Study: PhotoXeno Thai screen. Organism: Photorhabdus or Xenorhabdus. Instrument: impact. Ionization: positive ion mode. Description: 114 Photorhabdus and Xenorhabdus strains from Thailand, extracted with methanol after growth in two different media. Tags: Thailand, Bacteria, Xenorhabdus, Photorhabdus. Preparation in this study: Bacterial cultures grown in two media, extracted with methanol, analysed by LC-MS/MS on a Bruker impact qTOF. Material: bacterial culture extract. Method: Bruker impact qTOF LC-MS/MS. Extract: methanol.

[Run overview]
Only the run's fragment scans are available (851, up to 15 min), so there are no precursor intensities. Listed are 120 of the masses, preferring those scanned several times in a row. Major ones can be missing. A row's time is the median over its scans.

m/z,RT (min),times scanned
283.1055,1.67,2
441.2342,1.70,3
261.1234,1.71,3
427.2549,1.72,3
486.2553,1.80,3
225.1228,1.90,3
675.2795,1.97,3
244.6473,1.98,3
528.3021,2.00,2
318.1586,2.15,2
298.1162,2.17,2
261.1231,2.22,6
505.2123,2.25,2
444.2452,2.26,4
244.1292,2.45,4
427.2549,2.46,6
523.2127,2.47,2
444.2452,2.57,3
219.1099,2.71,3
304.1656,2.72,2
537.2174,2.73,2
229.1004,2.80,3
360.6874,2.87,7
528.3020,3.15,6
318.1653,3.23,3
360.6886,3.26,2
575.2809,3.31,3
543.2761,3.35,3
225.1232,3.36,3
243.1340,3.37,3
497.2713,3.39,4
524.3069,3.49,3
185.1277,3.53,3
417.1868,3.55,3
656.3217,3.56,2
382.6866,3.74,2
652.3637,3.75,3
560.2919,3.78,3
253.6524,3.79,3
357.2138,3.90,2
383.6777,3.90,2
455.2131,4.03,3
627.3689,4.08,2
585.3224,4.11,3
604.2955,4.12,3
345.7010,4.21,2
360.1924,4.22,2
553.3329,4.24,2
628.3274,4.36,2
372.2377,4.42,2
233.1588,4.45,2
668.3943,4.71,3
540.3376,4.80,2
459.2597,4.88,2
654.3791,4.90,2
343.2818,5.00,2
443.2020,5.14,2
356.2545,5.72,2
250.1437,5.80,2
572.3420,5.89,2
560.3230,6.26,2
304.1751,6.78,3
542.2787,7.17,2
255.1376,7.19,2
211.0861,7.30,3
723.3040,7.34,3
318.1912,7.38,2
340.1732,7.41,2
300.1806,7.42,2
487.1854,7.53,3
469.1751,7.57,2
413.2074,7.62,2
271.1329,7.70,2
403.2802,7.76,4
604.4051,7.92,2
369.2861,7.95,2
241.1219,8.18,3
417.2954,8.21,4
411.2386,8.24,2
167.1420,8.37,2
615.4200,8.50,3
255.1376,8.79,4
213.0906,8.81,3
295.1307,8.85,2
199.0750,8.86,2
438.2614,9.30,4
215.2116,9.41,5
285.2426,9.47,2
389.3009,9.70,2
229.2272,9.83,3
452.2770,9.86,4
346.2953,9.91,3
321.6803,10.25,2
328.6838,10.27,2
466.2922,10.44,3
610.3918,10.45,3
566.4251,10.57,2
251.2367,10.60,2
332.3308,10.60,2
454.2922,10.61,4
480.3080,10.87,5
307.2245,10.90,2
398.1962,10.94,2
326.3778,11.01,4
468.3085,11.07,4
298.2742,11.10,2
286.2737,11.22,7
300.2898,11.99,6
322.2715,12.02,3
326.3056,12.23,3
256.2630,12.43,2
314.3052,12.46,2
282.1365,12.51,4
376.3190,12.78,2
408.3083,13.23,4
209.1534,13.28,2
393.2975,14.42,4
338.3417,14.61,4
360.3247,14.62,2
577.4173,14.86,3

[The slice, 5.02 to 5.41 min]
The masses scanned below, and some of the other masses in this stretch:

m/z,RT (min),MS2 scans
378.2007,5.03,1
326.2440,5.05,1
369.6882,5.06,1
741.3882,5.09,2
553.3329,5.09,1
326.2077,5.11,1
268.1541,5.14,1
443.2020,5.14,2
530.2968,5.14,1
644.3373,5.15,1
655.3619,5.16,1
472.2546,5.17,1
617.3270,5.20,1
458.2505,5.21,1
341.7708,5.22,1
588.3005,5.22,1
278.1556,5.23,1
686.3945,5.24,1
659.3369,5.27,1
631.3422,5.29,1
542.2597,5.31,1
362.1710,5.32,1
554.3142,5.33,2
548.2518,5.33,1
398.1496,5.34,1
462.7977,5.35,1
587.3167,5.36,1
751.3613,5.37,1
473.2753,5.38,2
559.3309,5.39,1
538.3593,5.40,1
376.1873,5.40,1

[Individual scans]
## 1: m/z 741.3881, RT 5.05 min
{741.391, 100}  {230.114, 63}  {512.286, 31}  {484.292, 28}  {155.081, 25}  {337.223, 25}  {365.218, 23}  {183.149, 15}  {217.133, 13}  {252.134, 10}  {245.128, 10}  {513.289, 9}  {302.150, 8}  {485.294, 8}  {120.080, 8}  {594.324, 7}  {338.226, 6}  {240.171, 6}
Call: [M+H]+ of C36H52N8O9; a weak lead is CCC(C)C(NC(=O)C1CCCN1C(=O)CNC(=O)C1CCCN1C(=O)C(N)Cc1ccccc1)C(=O)N1CCCC1C(=O)NC(CC(N)=O)C(=O)O or something close to it. (p = 0.54).
Peak formulas, by exact mass:
- 741.391 precursor
- 217.133 C13H17N2O+
- 183.149 C10H19N2O+
- 155.081 C7H11N2O2+

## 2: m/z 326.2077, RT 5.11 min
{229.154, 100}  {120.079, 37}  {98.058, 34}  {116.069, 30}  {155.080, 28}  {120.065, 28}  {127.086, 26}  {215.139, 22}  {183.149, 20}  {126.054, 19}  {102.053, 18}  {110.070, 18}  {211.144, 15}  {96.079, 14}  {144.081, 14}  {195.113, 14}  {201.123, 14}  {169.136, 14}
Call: Ion formula probably C16H28N3O4+. This scan alone may not settle the call. (p = 0.70).
Peak formulas, by exact mass:
- 229.154 C11H21N2O3+ (C5H7NO lost)
- 211.144 C11H19N2O2+
- 201.123 C9H17N2O3+
- 195.113 C10H15N2O2+
- 183.149 C10H19N2O+
- 155.080 C7H11N2O2+
- 144.081 C10H10N+
- 127.086 C6H11N2O+
- 126.054 C6H8NO2+
- 120.065 C4H10NO3+
- 116.069 C5H10NO2+
- 110.070 C5H8N3+
- 102.053 C4H8NO2+
- 98.058 C5H8NO+
- 96.079 C6H10N+

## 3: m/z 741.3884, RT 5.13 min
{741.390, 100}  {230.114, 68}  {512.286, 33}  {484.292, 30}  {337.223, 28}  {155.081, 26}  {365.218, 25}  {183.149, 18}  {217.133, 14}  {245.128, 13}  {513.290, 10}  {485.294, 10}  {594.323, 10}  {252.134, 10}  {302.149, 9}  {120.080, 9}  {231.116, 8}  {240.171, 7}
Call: Ion C36H53N8O9+, likely [M+H]+ of C36H52N8O9; structure open. (p = 0.99).
Ranked candidates for C36H52N8O9 [M+H]+:
- CCC(C)C(NC(=O)C1CCCN1C(=O)CNC(=O)C1CCCN1C(=O)C(N)Cc1ccccc1)C(=O)N1CCCC1C(=O)NC(CC(N)=O)C(=O)O (48%)
- not listed (52%)
Peak formulas, by exact mass:
- 741.390 precursor
- 217.133 C13H17N2O+
- 183.149 C10H19N2O+
- 155.081 C7H11N2O2+

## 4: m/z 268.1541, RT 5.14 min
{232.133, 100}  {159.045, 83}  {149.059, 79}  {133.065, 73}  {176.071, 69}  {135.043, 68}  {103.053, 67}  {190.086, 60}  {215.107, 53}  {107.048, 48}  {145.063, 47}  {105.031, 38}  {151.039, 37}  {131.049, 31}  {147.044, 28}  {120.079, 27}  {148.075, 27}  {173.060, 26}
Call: Ion C14H22NO4+, likely [M+H]+ of C14H21NO4; structure open. (p = 0.96).
Peak formulas, by exact mass:
- 232.133 C14H18NO2+ (2 H2O lost)
- 215.107 C14H15O2+ (2 H2O + NH3 lost)
- 190.086 C11H12NO2+
- 173.060 C11H9O2+
- 151.039 C8H7O3+
- 149.059 C9H9O2+
- 148.075 C9H10NO+
- 147.044 C9H7O2+
- 145.063 C10H9O+
- 135.043 C8H7O2+
- 133.065 C9H9O+
- 131.049 C9H7O+
- 107.048 C7H7O+
- 105.031 C7H5O+
- 103.053 C8H7+

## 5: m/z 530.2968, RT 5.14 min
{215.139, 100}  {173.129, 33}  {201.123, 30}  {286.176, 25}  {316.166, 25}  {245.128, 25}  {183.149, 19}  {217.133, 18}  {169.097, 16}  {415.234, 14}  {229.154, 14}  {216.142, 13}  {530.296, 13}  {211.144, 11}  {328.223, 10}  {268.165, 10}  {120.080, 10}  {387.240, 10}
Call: Ion C27H40N5O6+, likely [M+H]+ of C27H39N5O6; structure open. This scan alone may not settle the call. (p = 0.70).
Ranked candidates for C27H39N5O6 [M+H]+:
- CCC(C)C(NC(=O)C1CCCN1C(=O)CNC(=O)C1CCCN1C(=O)C(N)Cc1ccccc1)C(=O)O (20%)
- CC(C)CC(NC(=O)C1CCCN1C(=O)CNC(=O)C1CCCN1C(=O)C(N)Cc1ccccc1)C(=O)O (in silico) (4%)
- not listed (76%)
Peak formulas, by exact mass:
- 530.296 precursor
- 316.166 C17H22N3O3+
- 217.133 C13H17N2O+
- 215.139 C10H19N2O3+
- 201.123 C9H17N2O3+
- 183.149 C10H19N2O+
- 173.129 C8H17N2O2+
- 169.097 C8H13N2O2+

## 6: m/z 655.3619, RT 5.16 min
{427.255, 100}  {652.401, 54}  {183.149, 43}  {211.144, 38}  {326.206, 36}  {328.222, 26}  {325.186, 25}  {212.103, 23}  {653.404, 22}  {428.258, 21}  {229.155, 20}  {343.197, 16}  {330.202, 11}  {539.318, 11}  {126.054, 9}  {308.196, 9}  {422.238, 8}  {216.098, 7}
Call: Ion C30H51N6O10+, likely [M+H]+ of C30H50N6O10; structure open. (p = 0.89). Class: Polypeptides.
Peak formulas, by exact mass:
- 183.149 C10H19N2O+
- 126.054 C6H8NO2+

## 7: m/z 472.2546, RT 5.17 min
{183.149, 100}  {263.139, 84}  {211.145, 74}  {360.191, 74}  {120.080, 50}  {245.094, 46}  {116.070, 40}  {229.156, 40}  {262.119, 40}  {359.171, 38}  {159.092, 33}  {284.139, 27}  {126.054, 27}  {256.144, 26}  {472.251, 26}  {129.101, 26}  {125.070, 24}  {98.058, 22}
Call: Ion C24H34N5O5+, likely [M+H]+ of C24H33N5O5; structure open. (p = 0.82).
Peak formulas, by exact mass:
- 472.251 precursor
- 360.191 C19H26N3O4+
- 256.144 C15H18N3O+
- 245.094 C18H13O+
- 229.156 C16H21O+
- 211.145 C16H19+
- 183.149 C10H19N2O+
- 159.092 C10H11N2+
- 129.101 C6H13N2O+
- 126.054 C6H8NO2+
- 125.070 C6H9N2O+
- 116.070 C5H10NO2+
- 98.058 C5H8NO+

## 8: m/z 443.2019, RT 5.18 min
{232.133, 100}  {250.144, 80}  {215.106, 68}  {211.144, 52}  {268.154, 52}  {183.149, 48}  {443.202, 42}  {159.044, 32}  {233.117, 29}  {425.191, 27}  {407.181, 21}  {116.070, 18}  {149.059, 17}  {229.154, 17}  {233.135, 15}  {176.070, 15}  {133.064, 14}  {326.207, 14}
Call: Likely Amicoumacin B, CC(C)CC(NC(=O)C(O)C(O)C(N)CC(=O)O)C(O)Cc1cccc(O)c1C(=O)O (C20H30N2O9, [M+H]+). (p = 0.75). Class: Carboxylic acids and derivatives.
Ranked candidates for C20H30N2O9 [M+H]+:
- Amicoumacin B, CC(C)CC(NC(=O)C(O)C(O)C(N)CC(=O)O)C(O)Cc1cccc(O)c1C(=O)O (75%)
- not listed (25%)
Peak formulas, by exact mass:
- 443.202 precursor
- 425.191 C20H29N2O8+ (H2O lost)
- 407.181 C20H27N2O7+ (2 H2O lost)
- 268.154 C14H22NO4+ from *NC(CC(C)C)C(O)Cc1cccc(O)c1C(=O)O
- 250.144 C14H20NO3+
- 233.117 C14H17O3+
- 232.133 C14H18NO2+
- 215.106 C14H15O2+
- 211.144 C11H19N2O2+
- 183.149 C10H19N2O+
- 176.070 C10H10NO2+
- 159.044 C10H7O2+
- 149.059 C9H9O2+
- 133.064 C9H9O+
- 116.070 C5H10NO2+

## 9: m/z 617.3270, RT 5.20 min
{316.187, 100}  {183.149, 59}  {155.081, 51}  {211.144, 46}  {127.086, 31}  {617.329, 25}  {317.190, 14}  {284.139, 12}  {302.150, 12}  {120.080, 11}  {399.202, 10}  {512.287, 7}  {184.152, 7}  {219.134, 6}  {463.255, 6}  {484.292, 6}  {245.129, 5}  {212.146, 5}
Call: Ion C30H45N6O8+, likely [M+H]+ of C30H44N6O8; structure open. (p = 0.98). Class: Polypeptides.
Ranked candidates for C30H44N6O8 [M+H]+:
- CC(C)CC(NC(=O)C1CCCN1C(=O)C(Cc1ccccc1)NC(=O)C1CCCN1C(=O)CN)C(=O)NC(CO)C(=O)O (in silico) (8%)
- CCC(C)C(NC(=O)C1CCCN1C(=O)C(Cc1ccccc1)NC(=O)C1CCCN1C(=O)CN)C(=O)NC(CO)C(=O)O (in silico) (8%)
- not listed (84%)
Peak formulas, by exact mass:
- 617.329 precursor
- 183.149 C10H19N2O+
- 155.081 C7H11N2O2+
- 127.086 C6H11N2O+

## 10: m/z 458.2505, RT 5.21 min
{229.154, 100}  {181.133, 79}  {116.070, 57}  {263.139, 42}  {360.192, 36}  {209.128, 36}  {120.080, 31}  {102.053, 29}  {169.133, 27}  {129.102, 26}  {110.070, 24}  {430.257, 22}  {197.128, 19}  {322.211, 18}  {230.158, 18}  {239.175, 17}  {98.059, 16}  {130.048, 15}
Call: Ion formula probably C22H32N7O4+. This scan alone may not settle the call. (p = 0.67).
Peak formulas, by exact mass:
- 430.257 C21H32N7O3+ (CO lost)
- 322.211 C17H28N3O3+
- 209.128 C11H17N2O2+
- 197.128 C10H17N2O2+
- 181.133 C10H17N2O+
- 169.133 C9H17N2O+
- 130.048 C5H8NO3+
- 129.102 C6H13N2O+
- 116.070 C5H10NO2+
- 110.070 C5H8N3+
- 102.053 C4H8NO2+
- 98.059 C5H8NO+

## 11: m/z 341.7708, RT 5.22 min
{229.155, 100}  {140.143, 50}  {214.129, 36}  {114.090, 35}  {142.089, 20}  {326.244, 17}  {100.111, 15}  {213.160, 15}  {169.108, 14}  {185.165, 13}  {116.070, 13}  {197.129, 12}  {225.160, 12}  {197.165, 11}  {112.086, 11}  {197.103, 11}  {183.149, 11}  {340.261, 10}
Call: By mass alone: 140.143 C9H18N+, 116.070 C5H10NO2+, 100.111 C6H14N+. No formula scored well. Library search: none.

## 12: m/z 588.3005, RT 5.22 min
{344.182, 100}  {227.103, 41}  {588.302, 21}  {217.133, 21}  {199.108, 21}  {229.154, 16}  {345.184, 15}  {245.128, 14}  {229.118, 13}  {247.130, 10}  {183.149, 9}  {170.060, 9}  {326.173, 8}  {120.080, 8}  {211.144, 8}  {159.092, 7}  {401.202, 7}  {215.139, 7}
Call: Ion C29H42N5O8+, likely [M+H]+ of C29H41N5O8; structure open. (p = 0.96). Class: Polypeptides.
Ranked candidates for C29H41N5O8 [M+H]+:
- CC(C)C(NC(=O)C(CCC(=O)O)NC(=O)C1CCCN1C(=O)C(Cc1ccccc1)NC(=O)C1CCCN1)C(=O)O (in silico) (18%)
- CC(C)C(NC(=O)C(CCC(=O)O)NC(=O)C1CCCN1C(=O)C1CCCN1C(=O)C(N)Cc1ccccc1)C(=O)O (in silico) (3%)
- not listed (79%)
Peak formulas, by exact mass:
- 588.302 precursor
- 326.173 C20H24NO3+
- 229.154 C11H21N2O3+
- 229.118 C10H17N2O4+
- 217.133 C13H17N2O+
- 183.149 C10H19N2O+
- 170.060 C11H8NO+
- 159.092 C10H11N2+

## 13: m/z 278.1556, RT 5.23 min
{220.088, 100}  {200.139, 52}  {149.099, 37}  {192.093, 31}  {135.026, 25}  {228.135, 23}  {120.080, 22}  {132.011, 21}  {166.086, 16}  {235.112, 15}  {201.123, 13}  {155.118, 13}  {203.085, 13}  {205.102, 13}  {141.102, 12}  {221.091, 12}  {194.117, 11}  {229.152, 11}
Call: No formula scored well. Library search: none.

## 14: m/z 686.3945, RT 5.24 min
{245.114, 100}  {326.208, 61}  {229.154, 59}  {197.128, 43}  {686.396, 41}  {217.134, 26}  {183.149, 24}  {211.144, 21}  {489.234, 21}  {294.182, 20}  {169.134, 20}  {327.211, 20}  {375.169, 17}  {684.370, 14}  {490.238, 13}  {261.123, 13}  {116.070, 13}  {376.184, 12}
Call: Ion C33H52N9O7+, likely [M+H]+ of C33H51N9O7; structure open. This scan alone may not settle the call. (p = 0.76).
Ranked candidates for C33H51N9O7 [M+H]+:
- CCC(C)C(NC(=O)C1CCCN1C(=O)C(Cc1ccccc1)NC(=O)C1CCCN1C(=O)CNC(=O)C(N)CCCNC(=N)N)C(=O)O (45%)
- not listed (55%)
Peak formulas, by exact mass:
- 686.396 precursor
- 490.238 C22H32N7O6+
- 489.234 C24H33N4O7+
- 217.134 C13H17N2O+
- 197.128 C10H17N2O2+
- 183.149 C10H19N2O+
- 169.134 C9H17N2O+
- 116.070 C5H10NO2+

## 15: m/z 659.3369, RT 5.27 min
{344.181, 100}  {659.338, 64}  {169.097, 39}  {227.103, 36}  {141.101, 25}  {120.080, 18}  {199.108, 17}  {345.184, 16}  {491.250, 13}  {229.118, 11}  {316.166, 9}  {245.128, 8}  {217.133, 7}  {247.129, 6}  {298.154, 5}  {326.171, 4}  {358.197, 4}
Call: Ion C32H47N6O9+, likely [M+H]+ of C32H46N6O9; structure open. (p = 1.00). Class: Carboxylic acids and derivatives.
Ranked candidates for C32H46N6O9 [M+H]+:
- CC(N)C(=O)N1CCCC1C(=O)NC(Cc1ccccc1)C(=O)N1CCCC1C(=O)NC(CCC(=O)O)C(=O)NC(C(=O)O)C(C)C (in silico) (23%)
- not listed (77%)
Peak formulas, by exact mass:
- 659.338 precursor
- 245.128 C14H17N2O2+
- 217.133 C13H17N2O+
- 199.108 C9H15N2O3+
- 169.097 C8H13N2O2+
- 141.101 C7H13N2O+

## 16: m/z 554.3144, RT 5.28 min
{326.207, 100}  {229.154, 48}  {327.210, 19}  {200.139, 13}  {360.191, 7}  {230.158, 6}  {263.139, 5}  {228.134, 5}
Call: Ion C26H44N5O8+, likely [M+H]+ of C26H43N5O8; structure open. (p = 0.91). Class: Polypeptides.
Ranked candidates for C26H43N5O8 [M+H]+:
- CCC(C)C(NC(=O)C1CCCN1C(=O)C1CCCN1C(=O)C(NC(=O)C(N)CC(=O)O)C(C)CC)C(=O)O (in silico) (8%)
- CCC(C)C(NC(=O)C(N)CC(=O)O)C(=O)N1CCCC1C(=O)N1CCCC1C(=O)NC(CC(C)C)C(=O)O (in silico) (3%)
- not listed (89%)

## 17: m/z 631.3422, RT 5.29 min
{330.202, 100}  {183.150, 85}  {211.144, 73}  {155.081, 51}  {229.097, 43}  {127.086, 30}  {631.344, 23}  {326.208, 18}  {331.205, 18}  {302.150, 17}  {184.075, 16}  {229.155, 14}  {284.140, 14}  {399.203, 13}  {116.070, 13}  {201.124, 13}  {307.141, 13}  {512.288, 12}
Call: Ion C31H47N6O8+, likely [M+H]+ of C31H46N6O8; structure open. This scan alone may not settle the call. (p = 0.81).
Peak formulas, by exact mass:
- 631.344 precursor
- 211.144 C11H19N2O2+
- 184.075 C12H10NO+
- 183.150 C10H19N2O+
- 155.081 C7H11N2O2+
- 127.086 C6H11N2O+
- 116.070 C5H10NO2+

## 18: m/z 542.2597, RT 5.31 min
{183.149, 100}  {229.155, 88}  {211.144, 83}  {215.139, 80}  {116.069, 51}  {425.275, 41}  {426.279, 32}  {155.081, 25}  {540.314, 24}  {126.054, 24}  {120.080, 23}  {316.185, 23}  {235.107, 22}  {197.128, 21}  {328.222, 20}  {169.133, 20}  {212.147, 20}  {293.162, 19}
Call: By mass alone: 116.069 C5H10NO2+. No formula scored well. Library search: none.

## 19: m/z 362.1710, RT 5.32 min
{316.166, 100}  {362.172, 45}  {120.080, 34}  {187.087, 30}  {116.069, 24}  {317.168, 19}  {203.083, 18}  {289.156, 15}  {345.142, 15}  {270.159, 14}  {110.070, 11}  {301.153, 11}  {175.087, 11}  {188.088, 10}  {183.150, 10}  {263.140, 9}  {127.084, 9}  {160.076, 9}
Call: Ion C18H24N3O5+, likely [M+H]+ of C18H23N3O5; structure open. (p = 0.91). Class: Carboxylic acids and derivatives.
Peak formulas, by exact mass:
- 362.172 precursor
- 345.142 C18H21N2O5+ (NH3 lost)
- 316.166 C17H22N3O3+ (CH2O2 lost)
- 301.153 C17H21N2O3+ (CH3NO2 lost)
- 289.156 C16H21N2O3+ (C2H3NO2 lost)
- 270.159 C16H20N3O+ (C2H4O4 lost)
- 203.083 C16H11+
- 187.087 C11H11N2O+
- 183.150 C10H19N2O+
- 175.087 C10H11N2O+
- 160.076 C10H10NO+
- 127.084 C6H11N2O+
- 116.069 C5H10NO2+
- 110.070 C5H8N3+

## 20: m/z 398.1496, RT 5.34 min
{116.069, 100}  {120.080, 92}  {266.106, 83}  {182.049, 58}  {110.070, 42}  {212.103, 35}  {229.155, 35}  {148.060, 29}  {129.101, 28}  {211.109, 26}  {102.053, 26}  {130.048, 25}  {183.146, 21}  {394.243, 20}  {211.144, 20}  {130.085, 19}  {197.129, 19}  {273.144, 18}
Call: Ion formula probably C16H24N5O5S+. This scan alone may not settle the call. (p = 0.61).
Ranked candidates for C16H23N5O5S [M+H]+:
- 2-Methylthioribosyl-trans-zeatin, CSc1nc(NCC=C(C)CO)c2ncn(C3OC(CO)C(O)C3O)c2n1 (37%)
- not listed (63%)
Peak formulas, by exact mass:
- 273.144 C12H21N2O5+
- 266.106 C11H16N5OS+
- 229.155 C11H21N2O3+
- 211.144 C11H19N2O2+
- 130.085 C6H12NO2+
- 130.048 C5H8NO3+
- 129.101 C6H13N2O+
- 116.069 C5H10NO2+
- 110.070 C5H8N3+

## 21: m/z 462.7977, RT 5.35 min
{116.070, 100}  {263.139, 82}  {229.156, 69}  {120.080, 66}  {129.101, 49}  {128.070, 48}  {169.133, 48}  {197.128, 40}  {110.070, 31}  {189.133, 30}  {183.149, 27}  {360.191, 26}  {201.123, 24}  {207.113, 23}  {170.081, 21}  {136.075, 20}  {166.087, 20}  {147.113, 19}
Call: By mass alone: 116.070 C5H10NO2+. No formula scored well. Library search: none.

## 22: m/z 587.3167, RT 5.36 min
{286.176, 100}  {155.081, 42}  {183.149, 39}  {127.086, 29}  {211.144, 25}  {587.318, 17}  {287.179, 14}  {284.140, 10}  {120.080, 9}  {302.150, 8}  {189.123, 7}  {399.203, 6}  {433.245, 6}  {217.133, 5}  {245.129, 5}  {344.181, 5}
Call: Ion C29H43N6O7+, likely [M+H]+ of C29H42N6O7; structure open. (p = 0.98). Class: Polypeptides.
Ranked candidates for C29H42N6O7 [M+H]+:
- CC(C)CC(NC(=O)C1CCCN1C(=O)C(Cc1ccccc1)NC(=O)C1CCCN1C(=O)CN)C(=O)NCC(=O)O (in silico) (13%)
- CCC(C)C(NC(=O)C1CCCN1C(=O)C(Cc1ccccc1)NC(=O)C1CCCN1C(=O)CN)C(=O)NCC(=O)O (in silico) (6%)
- not listed (81%)
Peak formulas, by exact mass:
- 587.318 precursor
- 217.133 C13H17N2O+
- 189.123 C8H17N2O3+
- 183.149 C10H19N2O+
- 155.081 C7H11N2O2+
- 127.086 C6H11N2O+

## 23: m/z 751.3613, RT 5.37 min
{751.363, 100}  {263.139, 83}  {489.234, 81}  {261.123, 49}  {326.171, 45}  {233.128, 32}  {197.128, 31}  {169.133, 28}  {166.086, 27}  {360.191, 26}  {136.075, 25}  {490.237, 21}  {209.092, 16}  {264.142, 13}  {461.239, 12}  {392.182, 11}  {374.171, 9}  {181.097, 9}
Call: Likely CC(C)C(NC(=O)C1CCCN1C(=O)C(N)Cc1ccc(O)cc1)C(=O)NC(CCC(=O)O)C(=O)N1CCCC1C(=O)NC(Cc1ccccc1)C(=O)O or a close isomer (C38H50N6O10, [M+H]+). (p = 0.78). Class: Carboxylic acids and derivatives.
Peak formulas, by exact mass:
- 751.363 precursor
- 209.092 C10H13N2O3+
- 197.128 C10H17N2O2+
- 181.097 C9H13N2O2+
- 169.133 C9H17N2O+
- 166.086 C9H12NO2+
- 136.075 C8H10NO+

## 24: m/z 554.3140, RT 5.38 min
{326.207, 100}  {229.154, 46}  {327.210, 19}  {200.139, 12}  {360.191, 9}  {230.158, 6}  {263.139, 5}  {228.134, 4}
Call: Ion C26H44N5O8+, likely [M+H]+ of C26H43N5O8; structure open. (p = 0.91). Class: Polypeptides.
Ranked candidates for C26H43N5O8 [M+H]+:
- CCC(C)C(NC(=O)C1CCCN1C(=O)C1CCCN1C(=O)C(NC(=O)C(N)CC(=O)O)C(C)CC)C(=O)O (in silico) (8%)
- CCC(C)C(NC(=O)C(N)CC(=O)O)C(=O)N1CCCC1C(=O)N1CCCC1C(=O)NC(CC(C)C)C(=O)O (in silico) (3%)
- not listed (89%)

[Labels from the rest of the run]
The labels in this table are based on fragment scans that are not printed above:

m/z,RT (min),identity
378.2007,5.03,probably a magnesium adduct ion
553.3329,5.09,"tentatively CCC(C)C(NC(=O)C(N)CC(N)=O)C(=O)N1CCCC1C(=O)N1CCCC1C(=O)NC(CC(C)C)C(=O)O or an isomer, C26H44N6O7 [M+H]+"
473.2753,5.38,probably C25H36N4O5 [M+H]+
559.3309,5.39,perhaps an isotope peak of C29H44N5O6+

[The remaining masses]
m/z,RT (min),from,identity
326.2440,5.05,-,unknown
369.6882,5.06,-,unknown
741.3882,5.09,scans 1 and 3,"tentatively CCC(C)C(NC(=O)C1CCCN1C(=O)CNC(=O)C1CCCN1C(=O)C(N)Cc1ccccc1)C(=O)N1CCCC1C(=O)NC(CC(N)=O)C(=O)O or an isomer, C36H52N8O9 [M+H]+"
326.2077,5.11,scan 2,tentatively C16H28N3O4+
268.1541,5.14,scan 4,probably C14H21NO4 [M+H]+
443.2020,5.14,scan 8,"likely Amicoumacin B, C20H30N2O9 [M+H]+"
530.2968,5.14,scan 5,probably C27H39N5O6 [M+H]+
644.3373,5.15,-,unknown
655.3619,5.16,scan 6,probably C30H50N6O10 [M+H]+
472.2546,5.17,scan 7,probably C24H33N5O5 [M+H]+
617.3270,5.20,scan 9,probably C30H44N6O8 [M+H]+
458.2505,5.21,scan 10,tentatively C22H32N7O4+
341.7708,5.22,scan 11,unknown
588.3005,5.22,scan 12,probably C29H41N5O8 [M+H]+
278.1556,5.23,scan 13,unknown
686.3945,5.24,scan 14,probably C33H51N9O7 [M+H]+
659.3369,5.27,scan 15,probably C32H46N6O9 [M+H]+
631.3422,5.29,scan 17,probably C31H46N6O8 [M+H]+
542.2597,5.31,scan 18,unknown
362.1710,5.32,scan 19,probably C18H23N3O5 [M+H]+
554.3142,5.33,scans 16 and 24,probably C26H43N5O8 [M+H]+
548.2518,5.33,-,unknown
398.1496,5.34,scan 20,tentatively C16H24N5O5S+
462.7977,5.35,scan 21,unknown
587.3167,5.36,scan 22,probably C29H42N6O7 [M+H]+
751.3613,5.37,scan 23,"likely CC(C)C(NC(=O)C1CCCN1C(=O)C(N)Cc1ccc(O)cc1)C(=O)NC(CCC(=O)O)C(=O)N1CCCC1C(=O)NC(Cc1ccccc1)C(=O)O or an isomer, C38H50N6O10 [M+H]+"
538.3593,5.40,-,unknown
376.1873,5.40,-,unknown